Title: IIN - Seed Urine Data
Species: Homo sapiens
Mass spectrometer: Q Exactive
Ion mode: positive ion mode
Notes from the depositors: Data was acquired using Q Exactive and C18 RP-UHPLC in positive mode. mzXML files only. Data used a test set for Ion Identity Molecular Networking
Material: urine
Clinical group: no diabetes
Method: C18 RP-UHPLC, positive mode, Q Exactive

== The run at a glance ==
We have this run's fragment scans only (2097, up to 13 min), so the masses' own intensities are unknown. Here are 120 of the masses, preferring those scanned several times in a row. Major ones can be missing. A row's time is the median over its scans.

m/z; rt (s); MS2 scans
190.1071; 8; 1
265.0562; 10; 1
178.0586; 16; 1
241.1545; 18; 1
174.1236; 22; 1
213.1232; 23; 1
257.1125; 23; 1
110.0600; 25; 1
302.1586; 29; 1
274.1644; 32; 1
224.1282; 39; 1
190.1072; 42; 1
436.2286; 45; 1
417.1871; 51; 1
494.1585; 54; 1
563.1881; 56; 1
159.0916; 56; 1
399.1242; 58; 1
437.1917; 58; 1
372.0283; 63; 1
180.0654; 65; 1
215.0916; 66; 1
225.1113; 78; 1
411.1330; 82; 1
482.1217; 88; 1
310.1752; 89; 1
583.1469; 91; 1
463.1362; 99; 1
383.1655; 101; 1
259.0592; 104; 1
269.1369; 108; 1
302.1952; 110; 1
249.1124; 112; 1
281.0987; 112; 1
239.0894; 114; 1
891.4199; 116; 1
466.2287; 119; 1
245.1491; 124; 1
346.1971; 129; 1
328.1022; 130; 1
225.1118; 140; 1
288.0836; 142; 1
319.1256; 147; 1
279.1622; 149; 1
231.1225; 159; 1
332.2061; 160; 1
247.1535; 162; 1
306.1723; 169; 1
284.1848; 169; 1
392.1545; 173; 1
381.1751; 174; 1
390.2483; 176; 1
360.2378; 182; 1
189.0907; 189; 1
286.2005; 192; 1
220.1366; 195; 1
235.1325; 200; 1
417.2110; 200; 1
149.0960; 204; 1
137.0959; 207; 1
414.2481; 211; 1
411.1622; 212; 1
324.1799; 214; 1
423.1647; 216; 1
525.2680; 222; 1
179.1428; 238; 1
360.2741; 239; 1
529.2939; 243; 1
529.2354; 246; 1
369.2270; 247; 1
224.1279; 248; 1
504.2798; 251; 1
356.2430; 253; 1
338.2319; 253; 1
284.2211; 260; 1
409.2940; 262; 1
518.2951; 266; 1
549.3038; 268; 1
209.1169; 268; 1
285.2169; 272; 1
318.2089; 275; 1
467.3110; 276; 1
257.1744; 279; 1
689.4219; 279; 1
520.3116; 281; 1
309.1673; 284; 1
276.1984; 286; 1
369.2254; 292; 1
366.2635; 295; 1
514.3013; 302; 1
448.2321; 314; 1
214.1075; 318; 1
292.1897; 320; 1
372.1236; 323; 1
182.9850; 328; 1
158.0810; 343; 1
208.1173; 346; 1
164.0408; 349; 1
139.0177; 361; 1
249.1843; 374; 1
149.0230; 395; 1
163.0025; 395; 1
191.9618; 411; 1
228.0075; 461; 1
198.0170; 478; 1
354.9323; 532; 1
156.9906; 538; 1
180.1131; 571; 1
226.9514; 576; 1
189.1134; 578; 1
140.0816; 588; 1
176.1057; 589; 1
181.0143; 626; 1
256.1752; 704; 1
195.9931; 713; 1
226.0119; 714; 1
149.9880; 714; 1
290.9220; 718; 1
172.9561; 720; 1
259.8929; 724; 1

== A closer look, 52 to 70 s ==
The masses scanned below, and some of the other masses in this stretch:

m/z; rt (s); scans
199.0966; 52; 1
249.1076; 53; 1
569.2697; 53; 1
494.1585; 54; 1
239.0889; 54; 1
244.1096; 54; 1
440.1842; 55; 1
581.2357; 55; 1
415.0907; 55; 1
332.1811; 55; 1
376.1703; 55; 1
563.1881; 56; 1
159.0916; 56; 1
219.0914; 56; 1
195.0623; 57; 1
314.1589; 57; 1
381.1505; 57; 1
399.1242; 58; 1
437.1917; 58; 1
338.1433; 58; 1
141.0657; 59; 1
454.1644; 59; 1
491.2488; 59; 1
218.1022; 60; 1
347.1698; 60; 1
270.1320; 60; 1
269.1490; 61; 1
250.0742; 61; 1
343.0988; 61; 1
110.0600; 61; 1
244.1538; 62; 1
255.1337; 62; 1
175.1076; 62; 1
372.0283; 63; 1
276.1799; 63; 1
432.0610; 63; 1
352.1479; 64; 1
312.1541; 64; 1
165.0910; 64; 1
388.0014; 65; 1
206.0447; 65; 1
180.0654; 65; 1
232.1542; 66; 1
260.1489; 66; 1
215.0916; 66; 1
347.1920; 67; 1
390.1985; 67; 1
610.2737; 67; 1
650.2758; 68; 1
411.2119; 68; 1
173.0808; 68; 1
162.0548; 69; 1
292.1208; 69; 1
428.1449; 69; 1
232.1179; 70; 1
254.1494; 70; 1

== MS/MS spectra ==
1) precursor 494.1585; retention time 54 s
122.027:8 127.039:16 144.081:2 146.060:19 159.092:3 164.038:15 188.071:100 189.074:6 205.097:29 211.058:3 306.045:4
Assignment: Fragments with one fitting formula: 127.039 C6H7O3+. Ranked ion formulas (unconfirmed): C22H28N3O8S+ 0.20.

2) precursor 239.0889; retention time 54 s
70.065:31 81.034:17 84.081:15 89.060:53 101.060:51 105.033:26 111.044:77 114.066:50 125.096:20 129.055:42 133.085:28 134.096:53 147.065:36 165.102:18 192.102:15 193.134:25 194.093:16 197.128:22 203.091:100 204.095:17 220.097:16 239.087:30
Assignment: Fragments with one fitting formula: 165.102 C9H13N2O+, 134.096 C9H12N+, 129.055 C6H9O3+, 125.096 C8H13O+, 114.066 C4H8N3O+, 111.044 C6H7O2+, 101.060 C5H9O2+, 89.060 C4H9O2+, 84.081 C5H10N+, 81.034 C5H5O+, 70.065 C4H8N+.

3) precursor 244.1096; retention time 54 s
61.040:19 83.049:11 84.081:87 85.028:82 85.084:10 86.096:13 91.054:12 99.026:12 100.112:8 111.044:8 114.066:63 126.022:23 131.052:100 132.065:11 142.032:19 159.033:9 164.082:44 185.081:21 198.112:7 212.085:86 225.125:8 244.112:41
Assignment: Fragments with one fitting formula: 114.066 C4H8N3O+, 111.044 C6H7O2+, 100.112 C6H14N+, 91.054 C7H7+, 86.096 C5H12N+, 85.028 C4H5O2+, 84.081 C5H10N+, 83.049 C5H7O+.

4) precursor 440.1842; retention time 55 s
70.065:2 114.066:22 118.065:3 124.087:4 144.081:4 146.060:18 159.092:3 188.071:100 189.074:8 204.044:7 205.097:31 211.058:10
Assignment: Ranked ion formulas (unconfirmed): C20H30N3O6S+ 0.45.

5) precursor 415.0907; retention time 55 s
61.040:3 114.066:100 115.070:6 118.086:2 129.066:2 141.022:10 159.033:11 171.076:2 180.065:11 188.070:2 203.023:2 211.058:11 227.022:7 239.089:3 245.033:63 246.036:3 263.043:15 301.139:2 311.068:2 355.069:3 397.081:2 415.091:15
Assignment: Likely metal adduct ion. Confidence 0.56.

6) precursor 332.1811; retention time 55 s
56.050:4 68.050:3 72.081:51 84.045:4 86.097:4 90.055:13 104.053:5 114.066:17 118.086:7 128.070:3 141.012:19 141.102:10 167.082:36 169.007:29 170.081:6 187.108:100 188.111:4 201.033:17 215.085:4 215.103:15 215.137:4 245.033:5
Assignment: [M+H]+ of C14H25N3O6; a weak lead is Asp-Val-Val, CC(C)C(NC(=O)C(NC(=O)C(N)CC(=O)O)C(C)C)C(=O)O or something close to it. Confidence 0.51.
Structure candidates for C14H25N3O6 [M+H]+, most likely first:
- Asp-Val-Val, CC(C)C(NC(=O)C(NC(=O)C(N)CC(=O)O)C(C)C)C(=O)O 0.16
- Val-Asp-Val, CC(C)C(N)C(=O)NC(CC(=O)O)C(=O)NC(C(=O)O)C(C)C 0.03
- none of these 0.81
Peaks:
- 56.050 = C3H6N+
- 72.081 = C4H10N+
- 90.055 = C3H8NO2+
- 114.066 = C4H8N3O+
- 118.086 = C5H12NO2+
- 141.102 = C7H13N2O+
- 167.082 = C8H11N2O2+
- 170.081 = C8H12NO3+
- 187.108 = C8H15N2O3+
- 215.103 = C9H15N2O4+

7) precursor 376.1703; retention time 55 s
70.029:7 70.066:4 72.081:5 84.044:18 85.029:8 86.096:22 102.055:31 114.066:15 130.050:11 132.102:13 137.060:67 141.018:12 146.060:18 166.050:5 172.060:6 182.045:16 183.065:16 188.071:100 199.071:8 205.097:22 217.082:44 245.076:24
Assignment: [M+H]+ of C15H25N3O8; a weak lead is Leu-Asp-Glu, CC(C)CC(N)C(=O)NC(CC(=O)O)C(=O)NC(CCC(=O)O)C(=O)O or something close to it. Confidence 0.51. Likely class: Polypeptides.
Peaks:
- 70.029 = C3H4NO+
- 70.066 = C4H8N+
- 72.081 = C4H10N+
- 84.044 = C4H6NO+
- 85.029 = C4H5O2+
- 86.096 = C5H12N+
- 102.055 = C4H8NO2+
- 114.066 = C4H8N3O+
- 130.050 = C5H8NO3+
- 132.102 = C6H14NO2+
- 137.060 = C8H9O2+
- 141.018 = C6H5O4+
- 146.060 = C9H8NO+
- 166.050 = C8H8NO3+
- 172.060 = C7H10NO4+
- 182.045 = C8H8NO4+
- 183.065 = C9H11O4+
- 188.071 = C11H10NO2+
- 199.071 = C8H11N2O4+
- 205.097 = C11H13N2O2+
- 217.082 = C8H13N2O5+
- 245.076 = C9H13N2O6+

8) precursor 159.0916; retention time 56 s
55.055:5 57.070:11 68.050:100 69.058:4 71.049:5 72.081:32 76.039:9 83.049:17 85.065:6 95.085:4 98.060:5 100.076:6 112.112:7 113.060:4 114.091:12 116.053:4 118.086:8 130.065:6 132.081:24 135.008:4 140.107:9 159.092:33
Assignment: Tentative composition C10H11N2+. Confidence 0.56.
Peaks:
- 55.055 = C4H7+
- 68.050 = C4H6N+
- 130.065 = C9H8N+
- 132.081 = C9H10N+
- 159.092 = C10H11N2+ (precursor)

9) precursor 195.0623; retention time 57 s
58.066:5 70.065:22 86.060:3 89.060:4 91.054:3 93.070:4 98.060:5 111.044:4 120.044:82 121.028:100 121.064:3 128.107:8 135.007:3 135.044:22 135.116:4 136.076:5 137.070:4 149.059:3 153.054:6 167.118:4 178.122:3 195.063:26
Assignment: No annotation.

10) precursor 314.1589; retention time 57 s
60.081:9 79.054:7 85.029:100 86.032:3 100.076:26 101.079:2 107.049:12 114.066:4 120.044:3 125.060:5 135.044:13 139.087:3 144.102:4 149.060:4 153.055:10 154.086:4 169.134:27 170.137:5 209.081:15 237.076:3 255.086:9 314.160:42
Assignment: C15H24NO6+; most likely C15H23NO6 as [M+H]+. No structure assigned. Confidence 0.90. Likely class: Fatty Acyls.
Peaks:
- 60.081 = C3H10N+
- 79.054 = C6H7+
- 85.029 = C4H5O2+
- 100.076 = C5H10NO+
- 107.049 = C7H7O+
- 125.060 = C7H9O2+
- 135.044 = C8H7O2+
- 144.102 = C7H14NO2+
- 153.055 = C8H9O3+
- 154.086 = C8H12NO2+
- 209.081 = C11H13O4+
- 255.086 = C12H15O6+
- 314.160 = C15H24NO6+ (precursor)

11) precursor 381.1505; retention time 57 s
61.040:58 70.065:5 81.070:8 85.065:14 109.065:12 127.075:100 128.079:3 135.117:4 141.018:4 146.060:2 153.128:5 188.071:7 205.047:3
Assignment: Ranked ion formulas (unconfirmed): C14H25N2O10+ 0.53. The first would be C14H24N2O10 as [M+H]+. Assuming C14H25N2O10+: fragments: 188.071 C11H10NO2+, 153.128 C10H17O+, 127.075 C7H11O2+, 109.065 C7H9O+, 85.065 C5H9O+, 81.070 C6H9+, 70.065 C4H8N+.

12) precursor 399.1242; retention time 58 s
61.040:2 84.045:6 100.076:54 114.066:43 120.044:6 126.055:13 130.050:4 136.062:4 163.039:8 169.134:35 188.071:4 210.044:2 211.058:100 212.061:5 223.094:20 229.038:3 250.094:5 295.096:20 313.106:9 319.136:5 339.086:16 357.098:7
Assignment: Fragments with one fitting formula: 169.134 C9H17N2O+, 126.055 C6H8NO2+, 100.076 C5H10NO+, 84.045 C4H6NO+.

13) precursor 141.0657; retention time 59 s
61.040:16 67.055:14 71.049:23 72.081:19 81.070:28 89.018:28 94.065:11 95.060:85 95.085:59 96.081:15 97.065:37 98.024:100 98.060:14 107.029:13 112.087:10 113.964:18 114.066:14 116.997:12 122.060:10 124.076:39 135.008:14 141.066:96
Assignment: C6H9N2O2+; most likely C6H8N2O2 as [M+H]+. No structure assigned.

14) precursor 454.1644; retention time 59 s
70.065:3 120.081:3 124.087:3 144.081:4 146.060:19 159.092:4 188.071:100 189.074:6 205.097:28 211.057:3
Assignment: Tentative composition C19H25N4O9+. The selected precursor is its M+1 isotope peak. Confidence 0.73.

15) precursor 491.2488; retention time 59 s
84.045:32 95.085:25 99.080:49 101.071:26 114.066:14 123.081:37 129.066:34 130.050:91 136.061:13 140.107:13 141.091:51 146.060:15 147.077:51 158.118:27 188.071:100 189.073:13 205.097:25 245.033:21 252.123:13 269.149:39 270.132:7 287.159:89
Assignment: C24H35N4O7+; most likely C24H34N4O7 as [M+H]+. No structure assigned. Confidence 0.80. Likely class: Carboxylic acids and derivatives.
Peaks:
- 84.045 = C4H6NO+
- 95.085 = C7H11+
- 99.080 = C6H11O+
- 101.071 = C4H9N2O+
- 114.066 = C4H8N3O+
- 123.081 = C8H11O+
- 129.066 = C5H9N2O2+
- 130.050 = C5H8NO3+
- 140.107 = C8H14NO+
- 141.091 = C8H13O2+
- 146.060 = C9H8NO+
- 147.077 = C5H11N2O3+
- 158.118 = C8H16NO2+
- 188.071 = C11H10NO2+
- 205.097 = C11H13N2O2+
- 252.123 = C13H18NO4+
- 269.149 = C13H21N2O4+
- 287.159 = C13H23N2O5+

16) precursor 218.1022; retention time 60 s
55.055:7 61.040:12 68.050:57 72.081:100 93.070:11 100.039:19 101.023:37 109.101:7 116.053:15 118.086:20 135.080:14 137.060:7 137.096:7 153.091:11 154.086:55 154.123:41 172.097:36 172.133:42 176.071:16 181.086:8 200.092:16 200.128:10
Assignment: Tentatively 2-(3-carboxypropanoylamino)-3-methylbutanoic acid, CC(C)C(NC(=O)CCC(=O)O)C(=O)O (C9H15NO5, [M+H]+). Confidence 0.68. Likely class: Carboxylic acids and derivatives.
Structure candidates for C9H15NO5 [M+H]+, most likely first:
- 2-(3-carboxypropanoylamino)-3-methylbutanoic acid, CC(C)C(NC(=O)CCC(=O)O)C(=O)O 0.68
- N-(3-carboxypropanoyl)-norvaline, CCCC(NC(=O)CCC(=O)O)C(=O)O 0.04
- none of these 0.28
Peaks:
- 55.055 = C4H7+
- 68.050 = C4H6N+
- 72.081 = C4H10N+
- 93.070 = C7H9+
- 100.039 = C4H6NO2+
- 101.023 = C4H5O3+
- 109.101 = C8H13+
- 118.086 = C5H12NO2+
- 137.060 = C8H9O2+
- 154.086 = C8H12NO2+
- 172.097 = C8H14NO3+
- 200.092 = C9H14NO4+

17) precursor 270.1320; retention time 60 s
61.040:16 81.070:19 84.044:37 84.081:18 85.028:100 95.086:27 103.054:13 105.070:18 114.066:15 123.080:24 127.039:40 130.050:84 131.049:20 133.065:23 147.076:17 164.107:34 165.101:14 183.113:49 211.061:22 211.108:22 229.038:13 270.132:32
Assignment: Tentative composition C13H20NO5+. A better scan would help confirm this. Confidence 0.65.
Peaks:
- 81.070 = C6H9+
- 84.044 = C4H6NO+
- 84.081 = C5H10N+
- 85.028 = C4H5O2+
- 95.086 = C7H11+
- 103.054 = C8H7+
- 105.070 = C8H9+
- 123.080 = C8H11O+
- 127.039 = C6H7O3+
- 130.050 = C5H8NO3+
- 131.049 = C9H7O+
- 133.065 = C9H9O+
- 164.107 = C10H14NO+
- 211.061 = C10H11O5+
- 270.132 = C13H20NO5+ (precursor)

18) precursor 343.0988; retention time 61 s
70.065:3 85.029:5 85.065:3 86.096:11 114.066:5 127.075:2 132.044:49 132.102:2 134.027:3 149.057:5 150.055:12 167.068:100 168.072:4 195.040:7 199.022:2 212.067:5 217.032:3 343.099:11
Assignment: Precursor loses C6H8O6 to 167.068. Fragments with one fitting formula: 86.096 C5H12N+.

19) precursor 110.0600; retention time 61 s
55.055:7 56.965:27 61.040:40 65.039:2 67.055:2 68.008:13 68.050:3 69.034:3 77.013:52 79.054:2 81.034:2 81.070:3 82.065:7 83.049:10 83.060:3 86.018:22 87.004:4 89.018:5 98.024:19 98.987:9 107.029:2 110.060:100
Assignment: Tentative composition C6H8NO+. Much of the strong signal is not assigned to this ion.

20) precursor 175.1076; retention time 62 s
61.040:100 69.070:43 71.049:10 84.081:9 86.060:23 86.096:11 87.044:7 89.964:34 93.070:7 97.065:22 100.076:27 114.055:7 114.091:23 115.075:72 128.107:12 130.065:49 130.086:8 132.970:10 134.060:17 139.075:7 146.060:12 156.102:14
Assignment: C7H15N2O3+; most likely C7H14N2O3 as [M+H]+. No structure assigned. Confidence 0.98.
Peaks:
- 69.070 = C5H9+
- 71.049 = C4H7O+
- 84.081 = C5H10N+
- 86.060 = C4H8NO+
- 86.096 = C5H12N+
- 87.044 = C4H7O2+
- 97.065 = C6H9O+
- 100.076 = C5H10NO+
- 114.055 = C5H8NO2+
- 114.091 = C6H12NO+
- 115.075 = C6H11O2+
- 130.086 = C6H12NO2+

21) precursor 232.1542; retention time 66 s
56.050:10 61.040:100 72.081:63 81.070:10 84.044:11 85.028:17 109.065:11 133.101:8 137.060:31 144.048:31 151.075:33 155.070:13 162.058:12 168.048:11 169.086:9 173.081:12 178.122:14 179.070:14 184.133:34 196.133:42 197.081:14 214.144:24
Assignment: Ion formula C11H22NO4+; adduct and structure open. Confidence 0.99.
Peaks:
- 56.050 = C3H6N+
- 72.081 = C4H10N+
- 81.070 = C6H9+
- 84.044 = C4H6NO+
- 85.028 = C4H5O2+
- 109.065 = C7H9O+
- 133.101 = C10H13+
- 137.060 = C8H9O2+
- 151.075 = C9H11O2+
- 155.070 = C8H11O3+
- 169.086 = C9H13O3+
- 173.081 = C8H13O4+
- 178.122 = C11H16NO+
- 184.133 = C10H18NO2+
- 196.133 = C11H18NO2+
- 214.144 = C11H20NO3+

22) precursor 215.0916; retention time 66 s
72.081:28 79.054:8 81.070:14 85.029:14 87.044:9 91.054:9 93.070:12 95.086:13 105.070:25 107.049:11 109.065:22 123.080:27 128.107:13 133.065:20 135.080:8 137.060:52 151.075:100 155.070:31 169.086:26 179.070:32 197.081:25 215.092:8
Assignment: C10H15O5+; most likely C10H14O5 as [M+H]+. No structure assigned. Confidence 0.80.
Peaks:
- 79.054 = C6H7+
- 81.070 = C6H9+
- 85.029 = C4H5O2+
- 87.044 = C4H7O2+
- 91.054 = C7H7+
- 93.070 = C7H9+
- 95.086 = C7H11+
- 105.070 = C8H9+
- 107.049 = C7H7O+
- 109.065 = C7H9O+
- 123.080 = C8H11O+
- 133.065 = C9H9O+
- 135.080 = C9H11O+
- 137.060 = C8H9O2+
- 151.075 = C9H11O2+
- 155.070 = C8H11O3+
- 169.086 = C9H13O3+
- 179.070 = C10H11O3+
- 197.081 = C10H13O4+
- 215.092 = C10H15O5+ (precursor)

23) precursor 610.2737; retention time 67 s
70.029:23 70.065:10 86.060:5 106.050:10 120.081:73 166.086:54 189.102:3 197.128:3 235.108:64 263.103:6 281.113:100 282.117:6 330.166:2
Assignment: Ion formula C27H40N5O11+; adduct and structure open. Confidence 0.92.
Peaks:
- 70.029 = C3H4NO+
- 70.065 = C4H8N+
- 86.060 = C4H8NO+
- 106.050 = C3H8NO3+
- 120.081 = C8H10N+
- 166.086 = C9H12NO2+
- 235.108 = C12H15N2O3+
- 263.103 = C13H15N2O4+
- 281.113 = C13H17N2O5+

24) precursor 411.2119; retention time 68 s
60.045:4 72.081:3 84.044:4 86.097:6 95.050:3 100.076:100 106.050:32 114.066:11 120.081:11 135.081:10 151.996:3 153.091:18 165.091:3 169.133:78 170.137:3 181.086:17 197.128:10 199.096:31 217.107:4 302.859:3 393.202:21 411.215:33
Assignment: Precursor loses H2O to 393.202. Ranked ion formulas (unconfirmed): C20H31N2O7+ 0.81. The first would be C20H30N2O7 as [M+H]+. Assuming C20H31N2O7+: peaks explained: 393.202 C20H29N2O6+, 199.096 C10H15O4+, 197.128 C10H17N2O2+, 181.086 C10H13O3+, 169.133 C9H17N2O+, 153.091 C9H13O2+, 135.081 C9H11O+, 120.081 C8H10N+, 106.050 C3H8NO3+, 100.076 C5H10NO+, 86.097 C5H12N+.

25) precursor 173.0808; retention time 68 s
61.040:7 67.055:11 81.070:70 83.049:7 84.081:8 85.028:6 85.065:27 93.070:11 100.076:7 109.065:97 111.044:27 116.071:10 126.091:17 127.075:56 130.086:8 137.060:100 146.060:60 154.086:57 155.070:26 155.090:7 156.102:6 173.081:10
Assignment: Ion formula C8H13O4+; adduct and structure open. Confidence 1.00.
Peaks:
- 67.055 = C5H7+
- 81.070 = C6H9+
- 83.049 = C5H7O+
- 85.028 = C4H5O2+
- 85.065 = C5H9O+
- 93.070 = C7H9+
- 109.065 = C7H9O+
- 111.044 = C6H7O2+
- 127.075 = C7H11O2+
- 137.060 = C8H9O2+
- 155.070 = C8H11O3+
- 173.081 = C8H13O4+ (precursor)

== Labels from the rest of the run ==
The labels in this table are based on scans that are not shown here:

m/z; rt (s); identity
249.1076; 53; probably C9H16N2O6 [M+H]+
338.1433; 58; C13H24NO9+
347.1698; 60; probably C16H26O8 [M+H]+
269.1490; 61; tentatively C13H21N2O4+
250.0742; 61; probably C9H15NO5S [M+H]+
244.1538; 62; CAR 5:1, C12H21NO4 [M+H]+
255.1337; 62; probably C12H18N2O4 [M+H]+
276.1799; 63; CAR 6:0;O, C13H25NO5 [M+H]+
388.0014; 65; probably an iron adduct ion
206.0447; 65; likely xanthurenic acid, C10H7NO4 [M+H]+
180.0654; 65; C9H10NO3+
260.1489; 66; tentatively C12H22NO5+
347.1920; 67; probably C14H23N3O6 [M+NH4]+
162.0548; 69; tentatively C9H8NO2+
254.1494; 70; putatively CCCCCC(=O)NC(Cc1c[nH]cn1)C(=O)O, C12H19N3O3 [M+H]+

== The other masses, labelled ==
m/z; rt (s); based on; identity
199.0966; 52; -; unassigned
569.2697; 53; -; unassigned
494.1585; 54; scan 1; unassigned
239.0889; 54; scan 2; unassigned
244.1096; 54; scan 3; unassigned
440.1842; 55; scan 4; unassigned
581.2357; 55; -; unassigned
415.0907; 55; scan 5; probably a metal adduct ion
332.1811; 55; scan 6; tentatively Asp-Val-Val or an isomer, C14H25N3O6 [M+H]+
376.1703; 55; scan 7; tentatively Leu-Asp-Glu or an isomer, C15H25N3O8 [M+H]+
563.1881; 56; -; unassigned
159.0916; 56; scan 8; tentatively C10H11N2+
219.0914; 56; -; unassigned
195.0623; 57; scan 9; unassigned
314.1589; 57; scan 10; probably C15H23NO6 [M+H]+
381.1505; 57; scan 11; unassigned
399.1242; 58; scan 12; unassigned
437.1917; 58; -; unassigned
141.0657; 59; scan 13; probably C6H8N2O2 [M+H]+
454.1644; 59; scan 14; perhaps an isotope peak of C19H25N4O9+
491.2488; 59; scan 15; probably C24H34N4O7 [M+H]+
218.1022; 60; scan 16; tentatively 2-(3-carboxypropanoylamino)-3-methylbutanoic acid, C9H15NO5 [M+H]+
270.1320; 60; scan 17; tentatively C13H20NO5+
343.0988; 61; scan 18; unassigned
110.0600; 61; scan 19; tentatively C6H8NO+ (the spectrum may be mixed)
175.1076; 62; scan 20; probably C7H14N2O3 [M+H]+
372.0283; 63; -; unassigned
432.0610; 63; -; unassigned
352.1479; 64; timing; probably [M+Na]+ of the molecule that gives 347.1920 (C14H23N3O6)
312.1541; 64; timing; probably [M+H-H2O]+ of the molecule that gives 347.1920 (C14H23N3O6)
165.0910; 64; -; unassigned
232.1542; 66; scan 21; C11H22NO4+
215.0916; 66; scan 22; probably C10H14O5 [M+H]+
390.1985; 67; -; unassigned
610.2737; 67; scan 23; C27H40N5O11+
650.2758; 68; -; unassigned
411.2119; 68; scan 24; unassigned
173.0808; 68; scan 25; C8H13O4+
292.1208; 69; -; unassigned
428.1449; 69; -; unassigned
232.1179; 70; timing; probably [M+NH4]+ of the molecule that gives 215.0916 (C10H14O5)

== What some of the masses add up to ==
- At 66 s, 2 masses probably come from one molecule, C10H14O5: 215.0916 [M+H]+ and 232.1179 [M+NH4]+.
- At 67 s, 3 masses probably come from one molecule, C14H23N3O6: 347.1920 [M+NH4]+, 352.1479 [M+Na]+ and 312.1541 [M+H-H2O]+.